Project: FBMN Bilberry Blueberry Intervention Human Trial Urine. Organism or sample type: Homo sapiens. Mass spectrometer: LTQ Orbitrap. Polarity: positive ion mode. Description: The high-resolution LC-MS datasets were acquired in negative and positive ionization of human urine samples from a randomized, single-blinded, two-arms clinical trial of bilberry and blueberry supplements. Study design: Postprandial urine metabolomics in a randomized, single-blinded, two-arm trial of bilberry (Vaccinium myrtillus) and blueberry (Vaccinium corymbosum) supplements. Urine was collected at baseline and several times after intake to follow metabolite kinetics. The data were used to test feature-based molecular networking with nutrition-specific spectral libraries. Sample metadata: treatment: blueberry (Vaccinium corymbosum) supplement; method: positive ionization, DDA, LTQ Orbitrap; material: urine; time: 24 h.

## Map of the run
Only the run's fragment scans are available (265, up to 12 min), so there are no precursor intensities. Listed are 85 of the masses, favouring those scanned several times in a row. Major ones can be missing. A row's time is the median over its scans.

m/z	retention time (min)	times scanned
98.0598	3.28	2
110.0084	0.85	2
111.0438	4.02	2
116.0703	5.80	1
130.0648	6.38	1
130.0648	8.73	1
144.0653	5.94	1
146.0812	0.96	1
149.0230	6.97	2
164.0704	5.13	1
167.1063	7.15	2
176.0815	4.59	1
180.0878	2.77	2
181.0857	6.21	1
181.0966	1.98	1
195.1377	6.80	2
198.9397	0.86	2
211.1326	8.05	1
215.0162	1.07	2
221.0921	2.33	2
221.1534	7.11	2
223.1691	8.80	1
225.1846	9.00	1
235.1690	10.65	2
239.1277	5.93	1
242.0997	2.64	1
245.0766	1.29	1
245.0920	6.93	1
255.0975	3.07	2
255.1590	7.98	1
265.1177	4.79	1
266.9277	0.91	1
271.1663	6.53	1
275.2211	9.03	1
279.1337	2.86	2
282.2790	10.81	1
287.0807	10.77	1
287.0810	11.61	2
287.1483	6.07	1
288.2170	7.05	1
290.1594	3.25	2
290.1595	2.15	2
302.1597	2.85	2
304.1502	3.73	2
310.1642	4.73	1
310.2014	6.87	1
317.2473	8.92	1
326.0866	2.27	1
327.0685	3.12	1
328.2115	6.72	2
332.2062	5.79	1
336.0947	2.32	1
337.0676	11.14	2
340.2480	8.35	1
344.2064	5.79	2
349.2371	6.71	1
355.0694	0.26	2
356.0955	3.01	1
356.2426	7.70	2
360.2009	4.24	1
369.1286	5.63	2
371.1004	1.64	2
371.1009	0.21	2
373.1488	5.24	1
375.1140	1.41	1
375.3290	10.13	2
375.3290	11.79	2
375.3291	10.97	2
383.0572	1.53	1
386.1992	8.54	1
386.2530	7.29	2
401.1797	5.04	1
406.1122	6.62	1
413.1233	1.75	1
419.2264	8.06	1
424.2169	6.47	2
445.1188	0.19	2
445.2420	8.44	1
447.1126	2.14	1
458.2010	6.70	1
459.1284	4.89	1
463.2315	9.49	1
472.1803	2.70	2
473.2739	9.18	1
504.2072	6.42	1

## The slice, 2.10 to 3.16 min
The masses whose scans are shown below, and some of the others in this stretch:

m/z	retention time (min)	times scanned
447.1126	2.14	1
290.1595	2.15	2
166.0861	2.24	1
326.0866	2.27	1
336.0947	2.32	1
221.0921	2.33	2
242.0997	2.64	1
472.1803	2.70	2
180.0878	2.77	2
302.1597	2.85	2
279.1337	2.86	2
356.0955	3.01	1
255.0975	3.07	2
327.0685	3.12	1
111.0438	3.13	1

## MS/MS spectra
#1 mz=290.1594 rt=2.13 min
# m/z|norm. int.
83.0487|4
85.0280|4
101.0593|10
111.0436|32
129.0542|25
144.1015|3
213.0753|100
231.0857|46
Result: Composition C13H24NO6+; not identified further. Class: Fatty Acyls.
Peaks:
  m/z 231.0857 C10H15O6+
  m/z 213.0753 C10H13O5+
  m/z 129.0542 C6H9O3+
  m/z 111.0436 C6H7O2+
  m/z 101.0593 C5H9O2+
  m/z 85.0280 C4H5O2+

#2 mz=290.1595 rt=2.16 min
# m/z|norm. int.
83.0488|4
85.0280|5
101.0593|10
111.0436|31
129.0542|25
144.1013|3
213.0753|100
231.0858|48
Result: Composition C13H24NO6+; not identified further. Class: Fatty Acyls.
Peaks:
  m/z 231.0858 C10H15O6+
  m/z 213.0753 C10H13O5+
  m/z 129.0542 C6H9O3+
  m/z 111.0436 C6H7O2+
  m/z 101.0593 C5H9O2+
  m/z 85.0280 C4H5O2+

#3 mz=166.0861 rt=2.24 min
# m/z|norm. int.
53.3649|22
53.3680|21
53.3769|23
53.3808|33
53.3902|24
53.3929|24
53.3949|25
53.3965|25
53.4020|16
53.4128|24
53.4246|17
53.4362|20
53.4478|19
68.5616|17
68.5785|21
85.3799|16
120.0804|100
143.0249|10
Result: Composition C9H12NO2+; not identified further. This scan alone may not settle the call. Much of the strong signal is not assigned to this ion.

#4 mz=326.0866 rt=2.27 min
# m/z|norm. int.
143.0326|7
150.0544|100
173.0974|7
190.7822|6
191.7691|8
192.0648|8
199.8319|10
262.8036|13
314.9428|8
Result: Ion formula probably C14H16NO8+.
Ranked candidates for C14H15NO8 [M+H]+:
  Dihyroxy-1H-indole glucuronide I, O=C(O)C1OC(Oc2cc3[nH]ccc3cc2O)C(O)C(O)C1O (12%)
  other (88%)
Peaks:
  m/z 192.0648 C10H10NO3+
  m/z 150.0544 C8H8NO2+

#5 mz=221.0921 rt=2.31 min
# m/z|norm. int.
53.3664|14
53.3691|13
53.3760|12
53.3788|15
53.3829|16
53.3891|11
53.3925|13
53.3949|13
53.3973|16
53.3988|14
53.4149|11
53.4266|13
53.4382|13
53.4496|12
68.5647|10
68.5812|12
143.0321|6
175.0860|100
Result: Composition C11H13N2O3+; not identified further. This scan alone may not settle the call. Much of the strong signal is not assigned to this ion.

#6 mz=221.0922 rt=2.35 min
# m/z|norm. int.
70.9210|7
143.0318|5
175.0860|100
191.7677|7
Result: Ion C11H13N2O3+, likely [M+H]+ of C11H12N2O3; structure open.
Peaks:
  m/z 175.0860 C10H11N2O+

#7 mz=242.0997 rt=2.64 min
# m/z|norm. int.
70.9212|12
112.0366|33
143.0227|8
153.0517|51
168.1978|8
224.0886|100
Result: [M+Na]+ of C9H17NO5, probably pantothenic acid, CC(C)(CO)C(O)C(=O)NCCC(=O)O.
Ranked candidates for C9H17NO5 [M+Na]+:
  pantothenic acid, CC(C)(CO)C(O)C(=O)NCCC(=O)O (84%)
  other (16%)
Peaks:
  m/z 224.0886 C9H15NNaO4+
  m/z 153.0517 C6H10NaO3+
  m/z 112.0366 C3H7NNaO2+

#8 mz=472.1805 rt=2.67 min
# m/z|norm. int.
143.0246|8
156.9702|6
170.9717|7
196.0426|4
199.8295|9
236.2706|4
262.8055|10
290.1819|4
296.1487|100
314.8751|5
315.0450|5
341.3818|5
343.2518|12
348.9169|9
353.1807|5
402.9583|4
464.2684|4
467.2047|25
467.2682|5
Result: Ion formula probably C21H30NO11+. This scan alone may not settle the call.
Peaks:
  m/z 296.1487 C15H22NO5+

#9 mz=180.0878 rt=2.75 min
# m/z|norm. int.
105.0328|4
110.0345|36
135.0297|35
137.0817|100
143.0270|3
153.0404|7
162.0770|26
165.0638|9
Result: [M+H]+ of C7H9N5O; best candidate, uncertain: CN(C)c1nc2nc[nH]c2c(=O)[nH]1.
Ranked candidates for C7H9N5O [M+H]+:
  CN(C)c1nc2nc[nH]c2c(=O)[nH]1 (63%)
  6-(dimethylamino)-3,7-dihydropurin-2-one, CN(C)c1nc(=O)[nH]c2nc[nH]c12 (4%)
  other (33%)
Peaks:
  m/z 162.0770 C7H8N5+
  m/z 137.0817 C6H9N4+
  m/z 135.0297 C5H3N4O+
  m/z 110.0345 C4H4N3O+

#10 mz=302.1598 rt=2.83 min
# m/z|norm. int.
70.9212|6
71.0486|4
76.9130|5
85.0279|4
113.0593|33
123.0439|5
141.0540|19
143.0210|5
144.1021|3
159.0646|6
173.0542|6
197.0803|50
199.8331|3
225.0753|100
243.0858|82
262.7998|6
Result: Composition C14H24NO6+; not identified further. Class: Fatty Acyls.
Peaks:
  m/z 243.0858 C11H15O6+
  m/z 225.0753 C11H13O5+
  m/z 197.0803 C10H13O4+
  m/z 159.0646 C7H11O4+
  m/z 141.0540 C7H9O3+
  m/z 123.0439 C7H7O2+
  m/z 113.0593 C6H9O2+
  m/z 85.0279 C4H5O2+

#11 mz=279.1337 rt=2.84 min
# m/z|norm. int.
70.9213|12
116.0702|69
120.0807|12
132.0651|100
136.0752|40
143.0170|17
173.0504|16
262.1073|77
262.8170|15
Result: Composition C14H19N2O4+; not identified further. Class: Carboxylic acids and derivatives.
Peaks:
  m/z 262.1073 C14H16NO4+
  m/z 136.0752 C8H10NO+
  m/z 132.0651 C5H10NO3+
  m/z 120.0807 C8H10N+
  m/z 116.0702 C5H10NO2+

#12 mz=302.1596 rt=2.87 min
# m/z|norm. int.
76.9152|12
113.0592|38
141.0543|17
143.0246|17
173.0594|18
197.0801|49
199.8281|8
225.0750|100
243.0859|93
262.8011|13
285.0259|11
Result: Composition C14H24NO6+; not identified further. Class: Fatty Acyls.
Peaks:
  m/z 243.0859 C11H15O6+
  m/z 225.0750 C11H13O5+
  m/z 197.0801 C10H13O4+
  m/z 173.0594 C11H9O2+
  m/z 141.0543 C7H9O3+
  m/z 113.0592 C6H9O2+

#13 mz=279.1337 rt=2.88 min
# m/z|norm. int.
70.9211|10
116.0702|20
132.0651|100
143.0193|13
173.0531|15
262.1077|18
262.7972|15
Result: Ion C14H19N2O4+, likely [M+H]+ of C14H18N2O4; structure open.
Ranked candidates for C14H18N2O4 [M+H]+:
  NC(Cc1ccccc1)C(=O)N1CC(O)CC1C(=O)O (19%)
  other (81%)
Peaks:
  m/z 262.1077 C14H16NO4+
  m/z 132.0651 C5H10NO3+
  m/z 116.0702 C5H10NO2+

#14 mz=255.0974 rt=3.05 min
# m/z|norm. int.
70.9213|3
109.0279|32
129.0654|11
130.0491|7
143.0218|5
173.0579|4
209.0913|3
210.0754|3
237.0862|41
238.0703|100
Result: Composition C11H15N2O5+; not identified further. Class: Carboxylic acids and derivatives.
Peaks:
  m/z 238.0703 C11H12NO5+
  m/z 237.0862 C11H13N2O4+
  m/z 130.0491 C5H8NO3+
  m/z 129.0654 C5H9N2O2+
  m/z 109.0279 C6H5O2+

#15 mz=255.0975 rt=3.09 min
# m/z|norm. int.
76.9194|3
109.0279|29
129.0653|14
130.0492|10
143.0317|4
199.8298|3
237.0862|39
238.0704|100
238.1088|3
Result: Composition C11H15N2O5+; not identified further. Class: Carboxylic acids and derivatives.
Peaks:
  m/z 238.0704 C11H12NO5+
  m/z 237.0862 C11H13N2O4+
  m/z 130.0492 C5H8NO3+
  m/z 129.0653 C5H9N2O2+
  m/z 109.0279 C6H5O2+

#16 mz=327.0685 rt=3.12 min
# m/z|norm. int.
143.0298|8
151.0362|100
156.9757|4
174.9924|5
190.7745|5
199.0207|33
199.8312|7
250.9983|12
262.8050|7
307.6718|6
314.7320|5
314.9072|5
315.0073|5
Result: Ion formula probably C12H16NaO9+. This scan alone may not settle the call.
Peaks:
  m/z 199.0207 C6H8NaO6+
  m/z 151.0362 C6H8NaO3+

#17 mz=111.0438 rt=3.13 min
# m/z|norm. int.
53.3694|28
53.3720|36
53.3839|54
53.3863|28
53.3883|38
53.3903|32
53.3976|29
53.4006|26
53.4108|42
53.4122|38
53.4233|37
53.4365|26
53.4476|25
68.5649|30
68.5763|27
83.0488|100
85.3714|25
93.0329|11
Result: Ion C6H7O2+, likely [M+H]+ of C6H6O2; structure open. Much of the strong signal is not assigned to this ion.

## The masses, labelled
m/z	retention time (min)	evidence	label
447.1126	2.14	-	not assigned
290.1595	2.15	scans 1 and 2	C13H24NO6+
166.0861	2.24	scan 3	probably C9H12NO2+ (the spectrum may be mixed)
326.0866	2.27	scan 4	tentatively C14H16NO8+
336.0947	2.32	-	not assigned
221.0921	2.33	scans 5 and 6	probably C11H12N2O3 [M+H]+
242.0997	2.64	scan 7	likely pantothenic acid, C9H17NO5 [M+Na]+
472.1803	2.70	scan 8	tentatively C21H30NO11+
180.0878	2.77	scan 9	tentatively CN(C)c1nc2nc[nH]c2c(=O)[nH]1, C7H9N5O [M+H]+
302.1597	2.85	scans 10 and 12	C14H24NO6+
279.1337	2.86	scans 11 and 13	probably C14H18N2O4 [M+H]+
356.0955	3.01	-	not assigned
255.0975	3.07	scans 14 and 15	C11H15N2O5+
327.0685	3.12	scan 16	tentatively C12H16NaO9+
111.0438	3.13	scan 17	probably C6H6O2 [M+H]+ (the spectrum may be mixed)